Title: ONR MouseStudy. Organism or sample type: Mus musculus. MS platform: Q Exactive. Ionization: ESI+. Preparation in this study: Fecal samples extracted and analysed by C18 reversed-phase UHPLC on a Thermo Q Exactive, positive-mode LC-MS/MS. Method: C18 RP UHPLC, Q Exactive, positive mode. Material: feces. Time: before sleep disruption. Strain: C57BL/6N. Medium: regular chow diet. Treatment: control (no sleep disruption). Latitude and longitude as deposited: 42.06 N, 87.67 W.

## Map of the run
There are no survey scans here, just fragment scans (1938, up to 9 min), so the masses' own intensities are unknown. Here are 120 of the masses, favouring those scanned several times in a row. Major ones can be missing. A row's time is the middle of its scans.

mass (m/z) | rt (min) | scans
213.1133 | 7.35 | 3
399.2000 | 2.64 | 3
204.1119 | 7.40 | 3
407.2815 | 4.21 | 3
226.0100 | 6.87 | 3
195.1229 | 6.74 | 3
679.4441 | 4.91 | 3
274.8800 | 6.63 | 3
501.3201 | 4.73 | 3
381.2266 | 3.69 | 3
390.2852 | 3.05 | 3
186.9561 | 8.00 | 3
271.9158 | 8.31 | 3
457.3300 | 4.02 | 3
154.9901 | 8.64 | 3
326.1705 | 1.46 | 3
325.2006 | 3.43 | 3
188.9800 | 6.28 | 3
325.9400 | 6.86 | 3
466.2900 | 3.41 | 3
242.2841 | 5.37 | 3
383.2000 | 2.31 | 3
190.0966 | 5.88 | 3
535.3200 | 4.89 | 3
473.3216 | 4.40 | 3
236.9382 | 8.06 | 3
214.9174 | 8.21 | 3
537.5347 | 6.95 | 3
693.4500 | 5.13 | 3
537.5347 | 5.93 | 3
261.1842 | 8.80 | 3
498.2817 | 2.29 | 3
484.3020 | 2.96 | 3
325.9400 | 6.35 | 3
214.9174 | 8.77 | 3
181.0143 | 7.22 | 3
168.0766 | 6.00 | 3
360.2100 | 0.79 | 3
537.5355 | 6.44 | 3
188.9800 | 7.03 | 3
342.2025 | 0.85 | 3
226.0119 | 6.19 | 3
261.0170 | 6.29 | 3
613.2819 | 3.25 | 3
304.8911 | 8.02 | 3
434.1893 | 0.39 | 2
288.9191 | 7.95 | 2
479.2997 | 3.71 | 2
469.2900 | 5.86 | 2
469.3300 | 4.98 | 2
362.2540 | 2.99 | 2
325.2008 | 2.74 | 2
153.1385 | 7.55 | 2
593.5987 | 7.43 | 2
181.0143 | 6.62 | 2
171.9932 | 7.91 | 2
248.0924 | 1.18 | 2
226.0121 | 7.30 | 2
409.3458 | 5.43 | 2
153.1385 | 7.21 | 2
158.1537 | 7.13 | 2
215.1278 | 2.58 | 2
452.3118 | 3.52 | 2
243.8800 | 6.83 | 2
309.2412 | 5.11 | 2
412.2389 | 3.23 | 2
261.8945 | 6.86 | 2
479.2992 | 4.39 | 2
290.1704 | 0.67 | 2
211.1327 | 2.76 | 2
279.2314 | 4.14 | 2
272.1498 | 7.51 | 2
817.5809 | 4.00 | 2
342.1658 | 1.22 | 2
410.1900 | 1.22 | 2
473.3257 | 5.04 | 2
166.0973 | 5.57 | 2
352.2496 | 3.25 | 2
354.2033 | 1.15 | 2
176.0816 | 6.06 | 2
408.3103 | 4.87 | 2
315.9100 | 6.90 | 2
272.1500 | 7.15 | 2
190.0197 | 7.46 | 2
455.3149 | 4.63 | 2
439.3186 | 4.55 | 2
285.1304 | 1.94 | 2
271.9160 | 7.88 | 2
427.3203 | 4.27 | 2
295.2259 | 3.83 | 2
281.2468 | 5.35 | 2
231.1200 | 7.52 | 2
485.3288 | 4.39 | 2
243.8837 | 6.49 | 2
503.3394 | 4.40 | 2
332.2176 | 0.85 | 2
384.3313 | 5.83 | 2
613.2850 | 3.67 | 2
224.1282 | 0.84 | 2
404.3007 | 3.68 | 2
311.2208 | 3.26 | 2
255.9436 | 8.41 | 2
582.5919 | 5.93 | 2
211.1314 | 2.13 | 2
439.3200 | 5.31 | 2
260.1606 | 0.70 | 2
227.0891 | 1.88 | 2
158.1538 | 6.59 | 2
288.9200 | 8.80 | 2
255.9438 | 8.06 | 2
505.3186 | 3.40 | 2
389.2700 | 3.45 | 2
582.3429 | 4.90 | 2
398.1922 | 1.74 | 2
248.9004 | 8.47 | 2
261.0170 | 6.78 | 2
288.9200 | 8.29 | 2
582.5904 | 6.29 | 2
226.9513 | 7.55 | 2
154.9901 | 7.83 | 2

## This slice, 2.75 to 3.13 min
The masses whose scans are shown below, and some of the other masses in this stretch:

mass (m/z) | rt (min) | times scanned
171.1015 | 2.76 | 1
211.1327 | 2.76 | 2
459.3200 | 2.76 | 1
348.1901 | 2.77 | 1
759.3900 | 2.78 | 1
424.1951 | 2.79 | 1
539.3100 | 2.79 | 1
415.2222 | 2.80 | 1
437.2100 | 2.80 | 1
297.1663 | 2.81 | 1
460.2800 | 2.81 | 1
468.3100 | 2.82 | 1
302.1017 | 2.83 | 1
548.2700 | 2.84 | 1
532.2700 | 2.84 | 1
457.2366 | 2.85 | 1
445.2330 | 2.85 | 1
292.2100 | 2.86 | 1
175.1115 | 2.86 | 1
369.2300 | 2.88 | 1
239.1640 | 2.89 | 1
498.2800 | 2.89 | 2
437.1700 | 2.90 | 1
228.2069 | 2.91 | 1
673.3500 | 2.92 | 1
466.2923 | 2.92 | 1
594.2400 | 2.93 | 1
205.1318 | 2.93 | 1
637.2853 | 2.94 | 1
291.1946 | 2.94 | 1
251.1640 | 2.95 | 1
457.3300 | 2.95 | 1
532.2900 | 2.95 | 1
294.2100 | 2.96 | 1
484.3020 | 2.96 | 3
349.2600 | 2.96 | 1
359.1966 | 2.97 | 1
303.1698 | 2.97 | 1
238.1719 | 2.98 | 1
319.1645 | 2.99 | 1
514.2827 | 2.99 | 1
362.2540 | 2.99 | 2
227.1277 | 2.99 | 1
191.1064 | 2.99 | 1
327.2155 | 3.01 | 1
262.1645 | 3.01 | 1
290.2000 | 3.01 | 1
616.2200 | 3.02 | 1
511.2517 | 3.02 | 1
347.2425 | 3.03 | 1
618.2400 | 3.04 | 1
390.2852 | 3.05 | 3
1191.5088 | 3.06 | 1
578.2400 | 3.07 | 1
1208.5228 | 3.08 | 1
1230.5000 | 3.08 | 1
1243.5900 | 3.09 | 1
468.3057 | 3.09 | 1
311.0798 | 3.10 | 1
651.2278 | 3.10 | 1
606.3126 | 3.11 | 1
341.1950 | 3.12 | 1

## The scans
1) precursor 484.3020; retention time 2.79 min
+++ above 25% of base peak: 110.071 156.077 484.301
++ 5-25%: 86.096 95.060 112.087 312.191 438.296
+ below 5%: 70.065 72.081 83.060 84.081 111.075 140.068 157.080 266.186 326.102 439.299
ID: Best ion formula, uncertain: C24H42N3O7+.
Fragment ions:
- 70.065 C4H8N+
- 72.081 C4H10N+
- 83.060 C4H7N2+
- 84.081 C5H10N+
- 86.096 C5H12N+
- 95.060 C5H7N2+
- 110.071 C5H8N3+
- 112.087 C5H10N3+
- 156.077 C6H10N3O2+
- 266.186 C14H24N3O2+
- 312.191 C15H26N3O4+
- 438.296 C23H40N3O5+ (CH2O2 lost)
- 484.301 C24H42N3O7+ precursor

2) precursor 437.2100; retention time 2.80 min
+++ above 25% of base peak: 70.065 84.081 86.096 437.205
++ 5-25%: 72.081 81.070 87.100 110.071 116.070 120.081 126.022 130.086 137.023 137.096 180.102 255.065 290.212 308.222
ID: Small ions: 137.096 C9H13O+, 120.081 C8H10N+, 116.070 C5H10NO2+, 86.096 C5H12N+, 84.081 C5H10N+, 81.070 C6H9+, 72.081 C4H10N+, 70.065 C4H8N+. No formula scored well. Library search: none.

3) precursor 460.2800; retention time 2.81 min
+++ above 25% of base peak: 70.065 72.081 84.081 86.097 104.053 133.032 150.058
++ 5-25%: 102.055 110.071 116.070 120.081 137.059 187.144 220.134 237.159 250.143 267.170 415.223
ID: Best ion formula, uncertain: C25H38N3O5+. Another ion of the same compound would help confirm this.
Fragment ions:
- 70.065 C4H8N+
- 72.081 C4H10N+
- 84.081 C5H10N+
- 86.097 C5H12N+
- 102.055 C4H8NO2+
- 110.071 C5H8N3+
- 116.070 C5H10NO2+
- 120.081 C8H10N+
- 137.059 C8H9O2+
- 187.144 C9H19N2O2+
- 220.134 C13H18NO2+
- 237.159 C13H21N2O2+
- 250.143 C14H20NO3+
- 267.170 C14H23N2O3+
- 415.223 C23H31N2O5+ (C2H7N lost)

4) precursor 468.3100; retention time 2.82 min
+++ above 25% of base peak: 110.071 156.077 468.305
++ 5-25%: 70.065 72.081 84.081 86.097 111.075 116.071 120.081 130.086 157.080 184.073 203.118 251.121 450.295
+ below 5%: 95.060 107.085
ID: Small ions: 120.081 C8H10N+, 116.071 C5H10NO2+, 86.097 C5H12N+, 84.081 C5H10N+, 72.081 C4H10N+, 70.065 C4H8N+. No formula scored well. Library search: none.

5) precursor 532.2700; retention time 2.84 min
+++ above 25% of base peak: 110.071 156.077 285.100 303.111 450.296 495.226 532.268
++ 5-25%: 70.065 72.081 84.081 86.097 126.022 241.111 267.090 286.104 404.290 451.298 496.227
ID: Small ions: 86.097 C5H12N+, 84.081 C5H10N+, 72.081 C4H10N+, 70.065 C4H8N+. Candidate ion formulas, none certain: C24H42N3O8S+, score 0.16. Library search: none.

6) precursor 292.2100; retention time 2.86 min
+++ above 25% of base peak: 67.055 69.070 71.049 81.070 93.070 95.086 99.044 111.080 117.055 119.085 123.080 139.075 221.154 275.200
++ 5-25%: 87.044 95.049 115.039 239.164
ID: A weak lead: FA 14:1;O3, C14H26O5, [M+NH4]+.
Fragment ions:
- 67.055 C5H7+
- 69.070 C5H9+
- 71.049 C4H7O+
- 81.070 C6H9+
- 87.044 C4H7O2+
- 93.070 C7H9+
- 95.049 C6H7O+
- 95.086 C7H11+
- 99.044 C5H7O2+
- 111.080 C7H11O+
- 115.039 C5H7O3+
- 117.055 C5H9O3+
- 119.085 C9H11+
- 123.080 C8H11O+
- 139.075 C8H11O2+
- 221.154 C14H21O2+
- 239.164 C14H23O3+ (2 H2O + NH3 lost)

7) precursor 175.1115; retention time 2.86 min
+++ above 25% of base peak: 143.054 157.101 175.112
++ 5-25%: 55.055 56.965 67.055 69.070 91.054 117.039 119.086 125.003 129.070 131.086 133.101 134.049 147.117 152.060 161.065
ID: Best ion formula, uncertain: C12H15O+. Possibly formed in the source.

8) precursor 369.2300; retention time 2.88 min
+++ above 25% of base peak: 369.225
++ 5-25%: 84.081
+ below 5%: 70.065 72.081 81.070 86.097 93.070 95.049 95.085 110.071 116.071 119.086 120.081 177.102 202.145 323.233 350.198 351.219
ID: Mass differences fit H2O to 351.219. Small ions: 120.081 C8H10N+, 119.086 C9H11+, 116.071 C5H10NO2+, 95.085 C7H11+, 93.070 C7H9+, 86.097 C5H12N+, 84.081 C5H10N+, 81.070 C6H9+, 72.081 C4H10N+, 70.065 C4H8N+. Candidate ion formulas, none certain: C19H34N2O3P+, score 0.15. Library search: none.

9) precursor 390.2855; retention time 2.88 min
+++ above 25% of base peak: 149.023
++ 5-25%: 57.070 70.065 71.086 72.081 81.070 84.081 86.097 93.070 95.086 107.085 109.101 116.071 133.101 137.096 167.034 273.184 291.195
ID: Best ion formula, uncertain: C20H40NO6+. This scan alone may not settle the call.
Fragment ions:
- 57.070 C4H9+
- 70.065 C4H8N+
- 71.086 C5H11+
- 72.081 C4H10N+
- 81.070 C6H9+
- 84.081 C5H10N+
- 86.097 C5H12N+
- 93.070 C7H9+
- 95.086 C7H11+
- 107.085 C8H11+
- 109.101 C8H13+
- 116.071 C5H10NO2+
- 137.096 C9H13O+
- 149.023 C8H5O3+
- 167.034 C8H7O4+
- 273.184 C18H25O2+
- 291.195 C18H27O3+

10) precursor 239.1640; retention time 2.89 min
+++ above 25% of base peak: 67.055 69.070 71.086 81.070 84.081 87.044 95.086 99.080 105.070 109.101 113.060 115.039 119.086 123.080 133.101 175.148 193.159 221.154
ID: Appears at about the same time as scan 6, and together they fit one molecule, C14H26O5, as [M+NH4]+ there and [M+H-2H2O]+ here. Without that clue: Mass differences fit H2O to 221.154, CH2O2 to 193.159, CH2O2 + H2O to 175.148. Small ions: 119.086 C9H11+, 115.039 C5H7O3+, 109.101 C8H13+, 105.070 C8H9+, 95.086 C7H11+, 87.044 C4H7O2+, 81.070 C6H9+, 71.086 C5H11+, 69.070 C5H9+, 67.055 C5H7+. No formula scored well. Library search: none.

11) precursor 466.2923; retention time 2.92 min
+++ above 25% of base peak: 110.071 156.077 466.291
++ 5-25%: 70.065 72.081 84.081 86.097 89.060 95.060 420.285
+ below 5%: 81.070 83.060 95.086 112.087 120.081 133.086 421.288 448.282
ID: Best ion formula, uncertain: C24H40N3O6+.
Fragment ions:
- 70.065 C4H8N+
- 72.081 C4H10N+
- 81.070 C6H9+
- 83.060 C4H7N2+
- 84.081 C5H10N+
- 86.097 C5H12N+
- 95.060 C5H7N2+
- 95.086 C7H11+
- 110.071 C5H8N3+
- 112.087 C5H10N3+
- 120.081 C8H10N+
- 156.077 C6H10N3O2+
- 420.285 C23H38N3O4+ (CH2O2 lost)
- 448.282 C24H38N3O5+ (H2O lost)
- 466.291 C24H40N3O6+ precursor

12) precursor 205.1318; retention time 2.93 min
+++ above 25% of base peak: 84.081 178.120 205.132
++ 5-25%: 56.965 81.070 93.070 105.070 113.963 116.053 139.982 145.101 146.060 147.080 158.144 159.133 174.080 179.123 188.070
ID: The ion is C10H18N2NaO+. This scan alone may not settle the call.
Fragment ions:
- 81.070 C6H9+
- 84.081 C5H10N+
- 93.070 C7H9+
- 105.070 C8H9+
- 178.120 C9H17NNaO+ (HCN lost)
- 205.132 C10H18N2NaO+ precursor

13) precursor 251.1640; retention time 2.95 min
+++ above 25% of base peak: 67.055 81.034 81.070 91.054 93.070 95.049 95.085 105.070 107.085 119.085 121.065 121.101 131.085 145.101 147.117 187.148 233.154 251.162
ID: Mass differences fit H2O to 233.154, CH2O2 + H2O to 187.148. Small ions: 147.117 C11H15+, 145.101 C11H13+, 131.085 C10H11+, 119.085 C9H11+, 107.085 C8H11+, 105.070 C8H9+, 95.085 C7H11+, 93.070 C7H9+, 91.054 C7H7+, 81.070 C6H9+, 67.055 C5H7+. No formula scored well. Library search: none.

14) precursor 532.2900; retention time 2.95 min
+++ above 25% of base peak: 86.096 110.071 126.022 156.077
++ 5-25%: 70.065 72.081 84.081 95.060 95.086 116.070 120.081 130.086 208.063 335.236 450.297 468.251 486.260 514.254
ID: Ion C26H46NO8S+, likely [M+H]+ of C26H45NO8S; structure open. Class: Steroids and steroid derivatives. This scan alone may not settle the call.
Fragment ions:
- 70.065 C4H8N+
- 72.081 C4H10N+
- 84.081 C5H10N+
- 86.096 C5H12N+
- 95.086 C7H11+
- 116.070 C5H10NO2+
- 120.081 C8H10N+
- 126.022 C2H8NO3S+
- 130.086 C6H12NO2+
- 208.063 C7H14NO4S+
- 335.236 C24H31O+
- 450.297 C26H42O6+•
Candidates for C26H45NO8S [M+H]+, with the chance of each:
- CC(CCC(=O)NCCS(=O)(=O)O)C1CCC2(O)C3C(O)CC4CC(O)CC(O)C4(C)C3CCC12C (4%)
- CC(CCC(=O)NCCS(=O)(=O)O)C1CCC2C3C(O)C(O)C4CC(O)CCC4(C)C3CC(O)C12C (in silico) (3%)
- CC(CCC(=O)NCCS(=O)(=O)O)C1C(O)CC2C3C(O)C(O)C4CC(O)CCC4(C)C3CCC21C (in silico) (3%)
- none of these (90%)

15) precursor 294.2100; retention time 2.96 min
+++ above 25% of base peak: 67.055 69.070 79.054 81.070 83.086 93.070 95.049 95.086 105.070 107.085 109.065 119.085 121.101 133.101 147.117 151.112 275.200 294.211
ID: Small ions: 93.070 C7H9+, 83.086 C6H11+, 81.070 C6H9+, 79.054 C6H7+, 69.070 C5H9+, 67.055 C5H7+. No formula scored well. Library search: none.

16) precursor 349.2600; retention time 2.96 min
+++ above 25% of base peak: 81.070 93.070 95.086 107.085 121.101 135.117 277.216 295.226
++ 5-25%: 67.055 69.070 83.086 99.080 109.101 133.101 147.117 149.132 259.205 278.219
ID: Small ions: 149.132 C11H17+, 147.117 C11H15+, 135.117 C10H15+, 109.101 C8H13+, 107.085 C8H11+, 95.086 C7H11+, 93.070 C7H9+, 83.086 C6H11+, 81.070 C6H9+, 69.070 C5H9+, 67.055 C5H7+. Candidate ion formulas, none certain: C19H33N4O2+, score 0.13. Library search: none.

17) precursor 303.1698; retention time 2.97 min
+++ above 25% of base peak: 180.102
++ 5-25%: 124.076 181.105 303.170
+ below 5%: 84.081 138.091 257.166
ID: Best ion formula, uncertain: C17H23N2O3+. Possibly formed in the source.
Fragment ions:
- 124.076 C7H10NO+
- 180.102 C10H14NO2+
- 303.170 C17H23N2O3+ precursor

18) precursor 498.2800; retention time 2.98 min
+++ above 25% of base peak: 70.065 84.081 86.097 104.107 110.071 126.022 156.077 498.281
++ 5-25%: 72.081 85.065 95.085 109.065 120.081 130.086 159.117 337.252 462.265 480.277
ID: A weak lead: LPS 16:0, C22H44NO9P, [M+H]+. This spectrum alone may not be enough to confirm it.
Fragment ions:
- 70.065 C4H8N+
- 72.081 C4H10N+
- 84.081 C5H10N+
- 85.065 C5H9O+
- 86.097 C5H12N+
- 95.085 C7H11+
- 104.107 C5H14NO+
- 109.065 C7H9O+
- 120.081 C8H10N+
- 130.086 C6H12NO2+
- 159.117 C12H15+
- 337.252 C17H38O4P+
- 498.281 C22H45NO9P+ precursor

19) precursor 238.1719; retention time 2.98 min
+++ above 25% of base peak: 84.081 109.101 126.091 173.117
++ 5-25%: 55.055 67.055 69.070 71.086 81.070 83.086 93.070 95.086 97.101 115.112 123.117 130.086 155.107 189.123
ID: No formula scored well. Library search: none.

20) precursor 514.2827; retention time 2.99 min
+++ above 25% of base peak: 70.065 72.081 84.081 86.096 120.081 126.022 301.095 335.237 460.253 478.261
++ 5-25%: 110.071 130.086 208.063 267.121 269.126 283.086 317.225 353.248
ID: The ion is C26H44NO7S+.
Fragment ions:
- 70.065 C4H8N+
- 72.081 C4H10N+
- 84.081 C5H10N+
- 86.096 C5H12N+
- 120.081 C8H10N+
- 126.022 C2H8NO3S+
- 130.086 C6H12NO2+
- 208.063 C7H14NO4S+
- 267.121 C18H19S+
- 269.126 C13H19NO5+•
- 283.086 C10H19O7S+
- 317.225 C24H29+
- 335.237 C24H31O+
- 353.248 C24H33O2+
- 460.253 C26H38NO4S+ (3 H2O lost)
- 478.261 C26H40NO5S+ (2 H2O lost)
Candidates for C26H43NO7S [M+H]+, with the chance of each:
- 7-oxo-taurodeoxycholate, CC(CCC(=O)NCCS(=O)(=O)O)C1CCC2C3C(=O)CC4CC(O)CCC4(C)C3CC(O)C12C (20%)
- none of these (80%)

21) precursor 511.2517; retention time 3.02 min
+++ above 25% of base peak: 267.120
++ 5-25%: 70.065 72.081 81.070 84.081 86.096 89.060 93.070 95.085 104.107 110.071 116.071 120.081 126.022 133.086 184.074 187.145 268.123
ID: Small ions: 120.081 C8H10N+, 116.071 C5H10NO2+, 104.107 C5H14NO+, 95.085 C7H11+, 93.070 C7H9+, 89.060 C4H9O2+, 86.096 C5H12N+, 84.081 C5H10N+, 81.070 C6H9+, 72.081 C4H10N+, 70.065 C4H8N+. No formula scored well. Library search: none.

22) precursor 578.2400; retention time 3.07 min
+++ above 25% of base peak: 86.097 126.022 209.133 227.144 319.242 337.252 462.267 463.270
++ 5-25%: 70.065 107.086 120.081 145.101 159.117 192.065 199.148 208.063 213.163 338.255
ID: [M+H-H2O]+ of C26H45NO10S2; a weak lead is 3-Sulfocholyltaurine, CC(CCC(=O)NCCS(=O)(=O)O)C1CCC2C3C(O)CC4CC(OS(=O)(=O)O)CCC4(C)C3CC(O)C12C or something close to it.
Fragment ions:
- 70.065 C4H8N+
- 86.097 C5H12N+
- 107.086 C8H11+
- 120.081 C8H10N+
- 126.022 C2H8NO3S+
- 145.101 C11H13+
- 159.117 C12H15+
- 192.065 C10H10NO3+
- 199.148 C15H19+
- 208.063 C7H14NO4S+
- 209.133 C16H17+
- 213.163 C16H21+
- 227.144 C16H19O+
- 319.242 C24H31+
- 337.252 C24H33O+
- 462.267 C22H40NO9+
Candidates, with the chance of each:
- 3-Sulfocholyltaurine, CC(CCC(=O)NCCS(=O)(=O)O)C1CCC2C3C(O)CC4CC(OS(=O)(=O)O)CCC4(C)C3CC(O)C12C as [M+H-H2O]+ (20%)
- CC(CCC(=O)NCCS(=O)(=O)O)C1CCC2C3C(OS(=O)(=O)O)CC4CC(O)CCC4(C)C3CC(O)C12C as [M+H-H2O]+ (7%)
- CC(CCC(=O)NCCS(=O)(=O)O)C1CCC2C3C(O)C=C4CC(OS(=O)(=O)O)CCC4(C)C3CCC12C as [M+H]+ (6%)
- none of these (67%)

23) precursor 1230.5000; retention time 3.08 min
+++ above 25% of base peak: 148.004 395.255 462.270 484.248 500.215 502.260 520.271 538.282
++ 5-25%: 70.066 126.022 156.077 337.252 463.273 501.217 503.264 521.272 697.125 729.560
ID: Small ions: 70.066 C4H8N+. No formula scored well. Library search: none.

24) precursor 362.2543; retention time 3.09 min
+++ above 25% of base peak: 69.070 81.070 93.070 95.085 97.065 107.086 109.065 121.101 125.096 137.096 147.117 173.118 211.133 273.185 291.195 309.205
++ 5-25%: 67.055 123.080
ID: Ion C18H36NO6+, likely [M+NH4]+ of C18H32O6; structure open.
Fragment ions:
- 67.055 C5H7+
- 69.070 C5H9+
- 81.070 C6H9+
- 93.070 C7H9+
- 95.085 C7H11+
- 97.065 C6H9O+
- 107.086 C8H11+
- 109.065 C7H9O+
- 123.080 C8H11O+
- 125.096 C8H13O+
- 137.096 C9H13O+
- 147.117 C11H15+
- 173.118 C9H17O3+
- 273.185 C18H25O2+
- 291.195 C18H27O3+
- 309.205 C18H29O4+ (2 H2O + NH3 lost)
Candidates for C18H32O6 [M+NH4]+, with the chance of each:
- delta14-10-PhytoF, CCC(O)C=CC1OC(C(O)CCCCCCCC(=O)O)CC1O (13%)
- delta14-9-PhytoF, CCC(O)C=CC(O)C1CC(O)C(CCCCCCCC(=O)O)O1 (9%)
- delta10-13-PhytoF, CCC1OC(C(O)C=CC(O)CCCCCCCC(=O)O)CC1O (4%)
- FA 18:2+4O, CCC(O)C1CC(O)C(C=CC(O)CCCCCCCC(=O)O)O1 (4%)
- none of these (70%)

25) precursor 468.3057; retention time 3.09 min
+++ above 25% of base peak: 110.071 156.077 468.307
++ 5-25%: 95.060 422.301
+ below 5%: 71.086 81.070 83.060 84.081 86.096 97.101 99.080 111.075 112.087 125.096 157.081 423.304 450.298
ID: Ion C24H42N3O6+, likely [M+H]+ of C24H41N3O6; structure open.
Fragment ions:
- 71.086 C5H11+
- 84.081 C5H10N+
- 86.096 C5H12N+
- 95.060 C5H7N2+
- 110.071 C5H8N3+
- 112.087 C5H10N3+
- 125.096 C8H13O+
- 156.077 C6H10N3O2+
- 422.301 C23H40N3O4+ (CH2O2 lost)
- 450.298 C24H40N3O5+ (H2O lost)
- 468.307 C24H42N3O6+ precursor

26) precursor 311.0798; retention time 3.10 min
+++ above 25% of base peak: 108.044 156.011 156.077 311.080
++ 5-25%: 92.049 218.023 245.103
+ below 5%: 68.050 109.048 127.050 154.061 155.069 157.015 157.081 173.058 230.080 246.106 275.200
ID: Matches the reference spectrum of Sulfadimethoxine. Formula C12H14N4O4S, ion [M+H]+, structure c1(NS(=O)(=O)c2ccc(N)cc2)cc(OC)nc(OC)n1. Could also be Sulfadoxine (COc1ncnc(NS(=O)(=O)c2ccc(N)cc2)c1OC).
Fragment ions:
- 92.049 C6H6N+
- 108.044 C6H6NO+
- 127.050 C5H7N2O2+
- 154.061 C6H8N3O2+
- 156.011 C6H6NO2S+
- 156.077 C6H10N3O2+
- 218.023 C6H8N3O4S+ (C6H7N lost)
- 245.103 C12H13N4O2+ (H2O2S lost)
- 311.080 C12H15N4O4S+ precursor

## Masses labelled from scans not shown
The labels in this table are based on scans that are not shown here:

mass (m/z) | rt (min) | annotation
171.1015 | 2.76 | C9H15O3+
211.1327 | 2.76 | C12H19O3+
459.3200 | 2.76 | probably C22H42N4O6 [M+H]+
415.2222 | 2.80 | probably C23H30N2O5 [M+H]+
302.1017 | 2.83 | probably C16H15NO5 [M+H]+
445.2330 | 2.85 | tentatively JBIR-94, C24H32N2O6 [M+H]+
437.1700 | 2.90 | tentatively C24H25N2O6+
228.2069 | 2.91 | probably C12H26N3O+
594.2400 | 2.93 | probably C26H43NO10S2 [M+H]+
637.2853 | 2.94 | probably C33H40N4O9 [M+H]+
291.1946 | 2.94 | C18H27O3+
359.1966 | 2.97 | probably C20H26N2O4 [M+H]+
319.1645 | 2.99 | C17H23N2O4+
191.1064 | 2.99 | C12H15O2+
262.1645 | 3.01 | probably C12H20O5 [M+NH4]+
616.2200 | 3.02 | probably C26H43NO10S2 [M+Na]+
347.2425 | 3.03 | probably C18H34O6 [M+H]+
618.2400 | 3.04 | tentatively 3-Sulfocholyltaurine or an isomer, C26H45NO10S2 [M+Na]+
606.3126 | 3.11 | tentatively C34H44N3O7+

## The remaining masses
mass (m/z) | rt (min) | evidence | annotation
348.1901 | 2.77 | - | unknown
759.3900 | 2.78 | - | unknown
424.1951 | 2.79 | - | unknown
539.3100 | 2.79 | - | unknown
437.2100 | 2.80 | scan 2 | unknown
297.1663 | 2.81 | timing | probably [M+Na]+ of the molecule that gives 292.2100 (tentatively FA 14:1;O3)
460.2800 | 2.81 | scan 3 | tentatively C25H38N3O5+
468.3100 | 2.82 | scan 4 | unknown
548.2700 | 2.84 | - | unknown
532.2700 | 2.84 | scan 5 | unknown
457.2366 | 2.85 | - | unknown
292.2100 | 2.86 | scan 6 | tentatively FA 14:1;O3, C14H26O5 [M+NH4]+
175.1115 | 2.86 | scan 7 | tentatively C12H15O+
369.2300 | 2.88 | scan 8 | unknown
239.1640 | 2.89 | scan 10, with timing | probably [M+H-2H2O]+ of the molecule that gives 292.2100 (tentatively FA 14:1;O3)
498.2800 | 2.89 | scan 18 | tentatively LPS 16:0, C22H44NO9P [M+H]+
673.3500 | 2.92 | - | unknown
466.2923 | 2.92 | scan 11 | tentatively C24H40N3O6+
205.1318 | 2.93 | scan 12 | probably C10H18N2NaO+
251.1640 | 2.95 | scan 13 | unknown
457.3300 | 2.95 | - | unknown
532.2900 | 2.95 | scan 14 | probably C26H45NO8S [M+H]+
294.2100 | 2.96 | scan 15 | unknown
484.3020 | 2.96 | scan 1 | tentatively C24H42N3O7+
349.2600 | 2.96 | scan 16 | unknown
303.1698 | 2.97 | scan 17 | tentatively C17H23N2O3+
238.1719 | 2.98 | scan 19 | unknown
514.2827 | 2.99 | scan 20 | C26H44NO7S+
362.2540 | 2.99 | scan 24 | probably C18H32O6 [M+NH4]+
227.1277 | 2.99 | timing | probably [M+H-H2O]+ of the molecule that gives 262.1645 (C12H20O5)
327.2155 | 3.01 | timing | probably [M+H-H2O]+ of the molecule that gives 362.2540 (C18H32O6)
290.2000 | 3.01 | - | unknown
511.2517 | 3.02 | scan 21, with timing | probably [2M+Na]+ of the molecule that gives 262.1645 (C12H20O5)
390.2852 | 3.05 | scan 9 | tentatively C20H40NO6+
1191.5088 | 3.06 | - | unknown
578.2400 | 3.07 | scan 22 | tentatively 3-Sulfocholyltaurine or an isomer, C26H45NO10S2 [M+H-H2O]+
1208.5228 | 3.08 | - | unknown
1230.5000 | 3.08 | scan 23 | unknown
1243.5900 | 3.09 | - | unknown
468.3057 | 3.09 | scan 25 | probably C24H41N3O6 [M+H]+
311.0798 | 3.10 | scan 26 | putatively Sulfadimethoxine or an isomer, C12H14N4O4S [M+H]+, often an added standard
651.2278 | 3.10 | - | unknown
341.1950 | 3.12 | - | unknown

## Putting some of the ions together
- At 2.86 min, 3 masses probably come from one molecule, tentatively FA 14:1;O3 (C14H26O5): 292.2100 [M+NH4]+, 297.1663 [M+Na]+ and 239.1640 [M+H-2H2O]+.
- At 2.99 min, 2 masses probably come from one molecule, C18H32O6: 362.2540 [M+NH4]+ and 327.2155 [M+H-H2O]+.
- At 3.01 min, 3 masses probably come from one molecule, C12H20O5: 262.1645 [M+NH4]+, 227.1277 [M+H-H2O]+ and 511.2517 [2M+Na]+.